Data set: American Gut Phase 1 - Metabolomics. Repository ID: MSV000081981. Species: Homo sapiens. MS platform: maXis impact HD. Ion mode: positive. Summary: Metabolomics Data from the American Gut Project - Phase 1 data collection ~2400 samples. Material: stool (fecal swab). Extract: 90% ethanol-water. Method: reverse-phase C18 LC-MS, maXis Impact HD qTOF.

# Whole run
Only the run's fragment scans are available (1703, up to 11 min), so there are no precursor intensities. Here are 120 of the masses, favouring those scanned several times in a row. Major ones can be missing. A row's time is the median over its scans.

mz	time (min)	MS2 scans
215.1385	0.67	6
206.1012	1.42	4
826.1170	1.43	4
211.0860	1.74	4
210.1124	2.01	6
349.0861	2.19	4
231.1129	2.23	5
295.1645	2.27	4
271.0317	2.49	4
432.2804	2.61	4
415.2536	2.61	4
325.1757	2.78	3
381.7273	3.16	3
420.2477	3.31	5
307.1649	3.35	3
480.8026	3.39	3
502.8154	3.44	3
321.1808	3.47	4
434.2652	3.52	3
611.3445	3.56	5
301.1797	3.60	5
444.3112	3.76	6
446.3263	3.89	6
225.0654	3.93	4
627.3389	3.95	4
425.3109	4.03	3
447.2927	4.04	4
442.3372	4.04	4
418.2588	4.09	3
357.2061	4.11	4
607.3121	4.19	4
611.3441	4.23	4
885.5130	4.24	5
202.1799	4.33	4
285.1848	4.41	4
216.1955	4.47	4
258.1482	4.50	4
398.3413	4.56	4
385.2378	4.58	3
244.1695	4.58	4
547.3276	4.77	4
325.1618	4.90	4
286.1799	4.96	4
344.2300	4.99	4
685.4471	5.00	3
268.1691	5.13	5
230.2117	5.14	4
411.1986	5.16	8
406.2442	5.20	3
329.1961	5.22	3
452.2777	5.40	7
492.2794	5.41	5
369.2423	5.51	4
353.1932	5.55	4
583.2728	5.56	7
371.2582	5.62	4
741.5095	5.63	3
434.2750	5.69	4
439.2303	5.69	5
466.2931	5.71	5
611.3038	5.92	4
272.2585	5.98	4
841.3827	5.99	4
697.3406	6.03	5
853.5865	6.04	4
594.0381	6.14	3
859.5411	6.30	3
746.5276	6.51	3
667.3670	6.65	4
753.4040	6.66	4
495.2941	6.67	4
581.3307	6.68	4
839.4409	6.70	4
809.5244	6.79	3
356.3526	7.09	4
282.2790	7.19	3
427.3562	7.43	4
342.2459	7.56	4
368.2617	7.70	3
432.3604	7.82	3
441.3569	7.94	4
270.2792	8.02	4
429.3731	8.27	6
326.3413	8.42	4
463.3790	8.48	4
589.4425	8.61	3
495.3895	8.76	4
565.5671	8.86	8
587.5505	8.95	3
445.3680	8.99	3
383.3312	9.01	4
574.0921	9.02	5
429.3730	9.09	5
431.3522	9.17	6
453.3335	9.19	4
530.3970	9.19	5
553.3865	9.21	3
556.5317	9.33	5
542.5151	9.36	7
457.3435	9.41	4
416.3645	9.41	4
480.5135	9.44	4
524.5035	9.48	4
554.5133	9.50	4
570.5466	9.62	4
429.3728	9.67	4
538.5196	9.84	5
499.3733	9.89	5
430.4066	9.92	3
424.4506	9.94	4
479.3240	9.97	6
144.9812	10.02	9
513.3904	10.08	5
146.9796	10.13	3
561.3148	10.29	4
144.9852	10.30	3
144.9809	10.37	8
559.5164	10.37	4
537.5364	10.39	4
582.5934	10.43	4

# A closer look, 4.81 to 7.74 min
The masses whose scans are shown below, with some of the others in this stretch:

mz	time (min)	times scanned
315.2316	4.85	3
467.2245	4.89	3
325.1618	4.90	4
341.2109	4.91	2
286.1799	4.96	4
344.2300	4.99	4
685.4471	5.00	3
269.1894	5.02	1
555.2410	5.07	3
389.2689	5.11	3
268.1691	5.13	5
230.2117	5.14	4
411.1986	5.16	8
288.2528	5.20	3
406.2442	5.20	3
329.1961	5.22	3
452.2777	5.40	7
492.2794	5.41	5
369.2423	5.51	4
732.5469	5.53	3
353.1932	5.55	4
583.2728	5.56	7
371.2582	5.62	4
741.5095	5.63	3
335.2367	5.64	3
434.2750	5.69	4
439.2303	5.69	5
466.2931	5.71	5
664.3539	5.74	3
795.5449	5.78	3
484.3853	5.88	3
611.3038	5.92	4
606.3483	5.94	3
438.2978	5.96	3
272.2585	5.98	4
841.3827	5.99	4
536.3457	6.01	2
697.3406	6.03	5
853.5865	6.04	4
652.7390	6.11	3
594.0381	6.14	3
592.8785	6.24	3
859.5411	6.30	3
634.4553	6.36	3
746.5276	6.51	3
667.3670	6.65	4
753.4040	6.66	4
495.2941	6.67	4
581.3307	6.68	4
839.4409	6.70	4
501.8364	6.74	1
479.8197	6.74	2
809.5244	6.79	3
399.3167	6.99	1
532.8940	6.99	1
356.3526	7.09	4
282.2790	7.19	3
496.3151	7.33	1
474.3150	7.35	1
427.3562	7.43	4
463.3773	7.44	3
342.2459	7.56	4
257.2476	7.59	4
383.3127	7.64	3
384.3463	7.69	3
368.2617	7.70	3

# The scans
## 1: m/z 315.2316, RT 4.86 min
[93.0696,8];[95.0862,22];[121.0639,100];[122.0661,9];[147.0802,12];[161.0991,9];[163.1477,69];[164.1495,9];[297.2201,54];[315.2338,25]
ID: Ion C21H31O2+, likely [M+H]+ of C21H30O2; structure open. Likely class: Steroids and steroid derivatives.
Ranked candidates for C21H30O2 [M+H]+: CC(O)C1CCC2C3CCC4=CC(=O)C=CC4(C)C3CCC12C (in silico) (0.11) | CCC1(O)CCC2C3CCC4=CC(=O)C=CC4(C)C3CCC21C (0.06) | other (0.83)
Fragment ions: 93.0696: C7H9+ | 95.0862: C7H11+ | 121.0639: C8H9O+ | 147.0802: C10H11O+ | 163.1477: C12H19+ | 297.2201: C21H29O+ (loss of H2O) | 315.2338: precursor

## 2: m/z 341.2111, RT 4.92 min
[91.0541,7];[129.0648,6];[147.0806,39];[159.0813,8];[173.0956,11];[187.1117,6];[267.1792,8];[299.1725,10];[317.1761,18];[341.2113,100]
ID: Ion formula C22H29O3+; adduct and structure open.
Ranked candidates for C22H28O3 [M+H]+: COc1ccc2c(c1)CCC1C2CCC2(C)C1CCC21CCC(=O)O1 (0.11) | C=CC(=O)C1(O)CCC2C3CCc4cc(OC)ccc4C3CCC21C (0.07) | other (0.82)
Fragment ions: 91.0541: C7H7+ | 147.0806: C10H11O+ | 173.0956: C12H13O+ | 187.1117: C13H15O+ | 341.2113: precursor

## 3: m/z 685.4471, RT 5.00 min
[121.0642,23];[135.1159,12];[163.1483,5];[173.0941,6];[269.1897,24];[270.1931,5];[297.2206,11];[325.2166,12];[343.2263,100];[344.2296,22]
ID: Ion formula C44H61O6+; adduct and structure open. Likely class: Steroids and steroid derivatives.
Fragment ions: 121.0642: C8H9O+ | 135.1159: C10H15+ | 163.1483: C12H19+ | 269.1897: C19H25O+ | 297.2206: C21H29O+ | 325.2166: C22H29O2+ | 343.2263: C22H31O3+

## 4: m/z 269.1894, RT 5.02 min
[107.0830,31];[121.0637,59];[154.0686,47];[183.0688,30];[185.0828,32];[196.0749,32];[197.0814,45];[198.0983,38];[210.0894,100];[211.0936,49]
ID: Ion formula C19H25O+; adduct and structure open. This scan alone may not settle the call.

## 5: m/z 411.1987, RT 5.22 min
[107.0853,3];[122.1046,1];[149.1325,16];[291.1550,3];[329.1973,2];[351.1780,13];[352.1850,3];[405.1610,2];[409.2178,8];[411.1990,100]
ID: Ion C19H32NaO8+, likely [M+Na]+ of C19H32O8; structure open. Likely class: Carboxylic acids and derivatives.
Fragment ions: 107.0853: C8H11+ | 149.1325: C11H17+ | 291.1550: C15H24NaO4+ | 351.1780: C17H28NaO6+ (loss of C2H4O2) | 411.1990: precursor

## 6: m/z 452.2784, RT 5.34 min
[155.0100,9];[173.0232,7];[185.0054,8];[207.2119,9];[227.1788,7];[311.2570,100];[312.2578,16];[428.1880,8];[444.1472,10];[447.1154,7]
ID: [M+H]+ of LPE 16:1, C21H42NO7P (rule-based lipid annotation). Double-bond position and branching are not determined.
Fragment ions: 155.0100: C3H8O5P+ | 227.1788: C17H23+ | 311.2570: C19H35O3+

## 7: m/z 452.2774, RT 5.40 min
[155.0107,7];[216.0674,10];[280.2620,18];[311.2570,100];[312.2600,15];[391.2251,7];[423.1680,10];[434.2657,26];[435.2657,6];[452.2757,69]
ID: LPE 16:1, C21H42NO7P, [M+H]+; lysophosphatidylethanolamine by its class-specific fragments. The chain is known only by its carbons and double bonds.
Fragment ions: 155.0107: C3H8O5P+ | 280.2620: C18H34NO+ | 311.2570: C19H35O3+ | 391.2251: C19H36O6P+ (loss of C2H7NO) | 434.2657: C21H41NO6P+ (loss of H2O) | 452.2757: precursor

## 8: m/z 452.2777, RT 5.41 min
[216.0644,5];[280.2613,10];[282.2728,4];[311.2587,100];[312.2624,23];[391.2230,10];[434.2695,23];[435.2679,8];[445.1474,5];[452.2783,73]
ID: [M+H]+ of LPE 16:1, C21H42NO7P (rule-based lipid annotation). The chain is known only by its carbons and double bonds.
Fragment ions: 311.2587: C19H35O3+ | 391.2230: C19H36O6P+ (loss of C2H7NO) | 452.2783: precursor

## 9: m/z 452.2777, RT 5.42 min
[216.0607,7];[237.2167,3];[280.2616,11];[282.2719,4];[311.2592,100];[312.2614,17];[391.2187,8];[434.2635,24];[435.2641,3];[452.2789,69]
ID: Fragments are those of a lysophosphatidylethanolamine. Mass fits LPE 16:1, C21H42NO7P, as [M+H]+. The chain is known only by its carbons and double bonds.

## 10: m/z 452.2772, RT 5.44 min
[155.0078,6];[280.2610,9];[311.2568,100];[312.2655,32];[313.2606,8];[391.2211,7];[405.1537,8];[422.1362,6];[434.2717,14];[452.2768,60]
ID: LPE 16:1, C21H42NO7P, [M+H]+; lysophosphatidylethanolamine by its class-specific fragments. Double-bond position and branching are not determined.
Fragment ions: 311.2568: C19H35O3+ | 452.2768: precursor

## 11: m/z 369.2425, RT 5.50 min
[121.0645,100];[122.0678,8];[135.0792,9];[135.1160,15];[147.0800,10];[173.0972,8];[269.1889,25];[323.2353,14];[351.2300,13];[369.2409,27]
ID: Ion formula C24H33O3+; adduct and structure open. Likely class: Steroids and steroid derivatives.
Fragment ions: 121.0645: C8H9O+ | 135.1160: C10H15+ | 147.0800: C10H11O+ | 269.1889: C19H25O+ | 323.2353: C23H31O+ (loss of CH2O2) | 351.2300: C24H31O2+ (loss of H2O) | 369.2409: precursor

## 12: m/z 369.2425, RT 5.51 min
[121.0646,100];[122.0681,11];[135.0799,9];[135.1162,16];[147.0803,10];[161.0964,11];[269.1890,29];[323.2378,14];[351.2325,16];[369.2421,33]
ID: Ion formula C24H33O3+; adduct and structure open. Likely class: Steroids and steroid derivatives.
Fragment ions: 121.0646: C8H9O+ | 135.0799: C9H11O+ | 135.1162: C10H15+ | 147.0803: C10H11O+ | 161.0964: C11H13O+ | 269.1890: C19H25O+ | 351.2325: C24H31O2+ (loss of H2O) | 369.2421: precursor

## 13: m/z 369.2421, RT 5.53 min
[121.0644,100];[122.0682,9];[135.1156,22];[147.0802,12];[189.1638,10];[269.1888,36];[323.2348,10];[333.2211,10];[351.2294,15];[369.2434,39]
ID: Ion C24H33O3+, likely [M+H]+ of C24H32O3; structure open. Likely class: Steroids and steroid derivatives.
Ranked candidates for C24H32O3 [M+H]+: CC(C=CC(=O)O)C1CCC2C3CCC4=CC(=O)C=CC4(C)C3CCC12C (0.47) | other (0.53)
Fragment ions: 121.0644: C8H9O+ | 147.0802: C10H11O+ | 189.1638: C14H21+ | 269.1888: C19H25O+ | 333.2211: C24H29O+ (loss of 2 H2O) | 369.2434: precursor

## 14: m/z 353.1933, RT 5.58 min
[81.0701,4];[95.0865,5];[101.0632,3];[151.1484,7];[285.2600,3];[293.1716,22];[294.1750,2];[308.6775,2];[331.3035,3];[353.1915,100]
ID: Ion formula C17H30NaO6+; adduct and structure open.
Fragment ions: 81.0701: C6H9+ | 151.1484: C11H19+ | 293.1716: C15H26NaO4+ (loss of C2H4O2) | 353.1915: precursor

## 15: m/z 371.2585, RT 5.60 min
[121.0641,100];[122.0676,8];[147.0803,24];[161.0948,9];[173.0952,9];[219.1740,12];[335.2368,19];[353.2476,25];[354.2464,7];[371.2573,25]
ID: Ion formula C24H35O3+; adduct and structure open. Likely class: Steroids and steroid derivatives.
Fragment ions: 121.0641: C8H9O+ | 147.0803: C10H11O+ | 173.0952: C12H13O+ | 219.1740: C15H23O+ | 335.2368: C24H31O+ (loss of 2 H2O) | 353.2476: C24H33O2+ (loss of H2O) | 371.2573: precursor

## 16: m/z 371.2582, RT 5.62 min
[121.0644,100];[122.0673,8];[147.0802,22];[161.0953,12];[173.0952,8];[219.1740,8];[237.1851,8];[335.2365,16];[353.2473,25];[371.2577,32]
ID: Ion formula C24H35O3+; adduct and structure open. Likely class: Steroids and steroid derivatives.
Fragment ions: 121.0644: C8H9O+ | 147.0802: C10H11O+ | 161.0953: C11H13O+ | 173.0952: C12H13O+ | 219.1740: C15H23O+ | 237.1851: C15H25O2+ | 335.2365: C24H31O+ (loss of 2 H2O) | 353.2473: C24H33O2+ (loss of H2O) | 371.2577: precursor

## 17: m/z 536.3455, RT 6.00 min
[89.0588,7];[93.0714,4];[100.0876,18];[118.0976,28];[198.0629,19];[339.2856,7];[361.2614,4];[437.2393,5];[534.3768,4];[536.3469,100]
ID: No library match. Formula: undetermined. Fragments with one fitting formula: 118.0976 C4H12N3O+.

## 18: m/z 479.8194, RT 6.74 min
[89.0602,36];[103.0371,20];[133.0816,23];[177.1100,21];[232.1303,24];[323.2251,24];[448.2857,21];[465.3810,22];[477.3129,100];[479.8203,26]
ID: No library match. Formula: undetermined. Fragments with one fitting formula: 89.0602 C4H9O2+.

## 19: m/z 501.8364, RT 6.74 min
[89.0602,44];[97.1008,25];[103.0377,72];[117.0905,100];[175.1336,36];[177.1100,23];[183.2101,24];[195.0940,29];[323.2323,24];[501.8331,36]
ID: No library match. Formula: undetermined. Fragments with one fitting formula: 117.0905 C6H13O2+, 97.1008 C7H13+, 89.0602 C4H9O2+.

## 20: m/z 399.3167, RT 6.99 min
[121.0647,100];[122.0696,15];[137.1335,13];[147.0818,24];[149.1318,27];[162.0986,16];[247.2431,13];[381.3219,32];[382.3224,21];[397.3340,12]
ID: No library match. Formula: undetermined. Fragments with one fitting formula: 149.1318 C11H17+, 121.0647 C8H9O+.

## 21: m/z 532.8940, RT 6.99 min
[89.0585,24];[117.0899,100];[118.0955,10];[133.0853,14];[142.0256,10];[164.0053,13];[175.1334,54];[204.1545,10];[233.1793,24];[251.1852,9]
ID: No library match. Formula: undetermined.

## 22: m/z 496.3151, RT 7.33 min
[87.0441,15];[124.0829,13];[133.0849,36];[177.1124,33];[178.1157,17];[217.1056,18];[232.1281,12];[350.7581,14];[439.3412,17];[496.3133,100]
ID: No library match. Formula: undetermined. Fragments with one fitting formula: 87.0441 C4H7O2+.

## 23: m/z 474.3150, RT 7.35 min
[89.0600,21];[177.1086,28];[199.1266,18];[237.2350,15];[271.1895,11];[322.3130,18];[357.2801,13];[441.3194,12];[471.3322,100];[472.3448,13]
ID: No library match. Formula: undetermined. Fragments with one fitting formula: 89.0600 C4H9O2+.

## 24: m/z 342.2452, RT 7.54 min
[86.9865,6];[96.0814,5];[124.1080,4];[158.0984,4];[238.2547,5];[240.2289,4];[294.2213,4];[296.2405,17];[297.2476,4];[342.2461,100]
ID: Tentative composition C19H36NO2S+. This scan alone may not settle the call.

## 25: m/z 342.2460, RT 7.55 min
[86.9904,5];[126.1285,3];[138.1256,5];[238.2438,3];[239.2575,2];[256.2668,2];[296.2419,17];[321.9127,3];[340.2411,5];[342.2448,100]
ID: Tentative composition C19H36NO2S+. This scan alone may not settle the call.

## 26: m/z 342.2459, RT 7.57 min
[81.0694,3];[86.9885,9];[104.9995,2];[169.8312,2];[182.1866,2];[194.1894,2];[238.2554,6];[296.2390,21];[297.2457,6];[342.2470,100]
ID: Tentative composition C19H36NO2S+. This scan alone may not settle the call.
Fragment ions: 81.0694: C6H9+ | 104.9995: C3H5O2S+ | 194.1894: C13H24N+ | 296.2390: C18H34NS+ (loss of CH2O2) | 342.2470: precursor

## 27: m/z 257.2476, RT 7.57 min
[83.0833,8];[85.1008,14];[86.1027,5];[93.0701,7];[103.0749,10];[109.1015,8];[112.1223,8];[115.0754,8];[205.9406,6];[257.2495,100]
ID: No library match. Tentative formulas, best first: C16H33O2+, score 0.40. Fragments with one fitting formula: 115.0754 C6H11O2+, 103.0749 C5H11O2+, 85.1008 C6H13+.

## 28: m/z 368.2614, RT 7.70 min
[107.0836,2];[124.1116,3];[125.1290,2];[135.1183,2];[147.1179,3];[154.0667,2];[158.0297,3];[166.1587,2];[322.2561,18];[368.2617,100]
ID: Tentative composition C21H38NO2S+.
Fragment ions: 124.1116: C8H14N+ | 166.1587: C11H20N+ | 322.2561: C20H36NS+ (loss of CH2O2) | 368.2617: precursor

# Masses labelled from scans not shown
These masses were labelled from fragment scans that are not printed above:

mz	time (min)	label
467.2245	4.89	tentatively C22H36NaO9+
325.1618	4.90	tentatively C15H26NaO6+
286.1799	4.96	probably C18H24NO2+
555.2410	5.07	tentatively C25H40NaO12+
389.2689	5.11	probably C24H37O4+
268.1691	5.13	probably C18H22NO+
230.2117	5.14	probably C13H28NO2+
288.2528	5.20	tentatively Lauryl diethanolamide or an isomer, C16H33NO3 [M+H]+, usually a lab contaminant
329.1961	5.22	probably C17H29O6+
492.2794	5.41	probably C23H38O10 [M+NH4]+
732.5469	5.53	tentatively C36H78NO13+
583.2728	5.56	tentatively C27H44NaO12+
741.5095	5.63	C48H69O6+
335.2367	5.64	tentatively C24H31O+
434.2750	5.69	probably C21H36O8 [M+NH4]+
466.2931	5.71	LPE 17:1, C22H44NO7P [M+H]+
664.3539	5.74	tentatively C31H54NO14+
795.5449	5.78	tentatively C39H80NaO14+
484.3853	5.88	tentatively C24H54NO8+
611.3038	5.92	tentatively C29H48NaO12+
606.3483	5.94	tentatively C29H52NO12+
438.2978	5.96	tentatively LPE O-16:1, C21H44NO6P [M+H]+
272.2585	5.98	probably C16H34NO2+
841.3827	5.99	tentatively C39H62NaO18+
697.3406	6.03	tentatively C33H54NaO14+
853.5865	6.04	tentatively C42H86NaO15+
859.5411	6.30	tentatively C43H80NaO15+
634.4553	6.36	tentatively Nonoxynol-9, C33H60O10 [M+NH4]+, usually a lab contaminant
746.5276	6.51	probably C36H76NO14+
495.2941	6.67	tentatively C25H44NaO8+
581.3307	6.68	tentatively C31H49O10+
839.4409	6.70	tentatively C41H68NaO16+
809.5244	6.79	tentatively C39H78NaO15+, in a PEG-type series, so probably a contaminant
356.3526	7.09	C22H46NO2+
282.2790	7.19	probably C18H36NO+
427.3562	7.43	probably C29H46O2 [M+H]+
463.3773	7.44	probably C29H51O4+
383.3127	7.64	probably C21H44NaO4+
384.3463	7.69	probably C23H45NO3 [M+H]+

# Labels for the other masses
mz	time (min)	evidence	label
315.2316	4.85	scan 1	probably C21H30O2 [M+H]+
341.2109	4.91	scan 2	C22H29O3+
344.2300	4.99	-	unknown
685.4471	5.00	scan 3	C44H61O6+
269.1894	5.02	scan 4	probably C19H25O+
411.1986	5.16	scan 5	probably C19H32O8 [M+Na]+
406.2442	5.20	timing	probably [M+NH4]+ of the molecule that gives 411.1986 (C19H32O8)
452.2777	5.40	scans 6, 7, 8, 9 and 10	LPE 16:1, C21H42NO7P [M+H]+
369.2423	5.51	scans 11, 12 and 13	probably C24H32O3 [M+H]+
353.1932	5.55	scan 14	C17H30NaO6+
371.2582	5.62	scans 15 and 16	C24H35O3+
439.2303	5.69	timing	probably [M+Na]+ of the molecule that gives 434.2750 (C21H36O8)
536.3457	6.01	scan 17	unknown
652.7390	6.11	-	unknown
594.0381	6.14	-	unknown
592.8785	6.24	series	likely a PEG-type polymer or detergent, in a series with steps of C2H4O
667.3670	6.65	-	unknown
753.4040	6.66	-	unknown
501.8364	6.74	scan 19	unknown
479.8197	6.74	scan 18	unknown
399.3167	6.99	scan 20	unknown
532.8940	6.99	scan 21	unknown
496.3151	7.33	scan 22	unknown
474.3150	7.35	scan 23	unknown
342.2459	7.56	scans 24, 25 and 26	tentatively C19H36NO2S+
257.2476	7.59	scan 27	unknown
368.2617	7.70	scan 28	tentatively C21H38NO2S+

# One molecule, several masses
- At 5.16 min, 2 masses probably come from one molecule, C19H32O8: 411.1986 [M+Na]+ and 406.2442 [M+NH4]+.
- At 5.69 min, 2 masses probably come from one molecule, C21H36O8: 434.2750 [M+NH4]+ and 439.2303 [M+Na]+.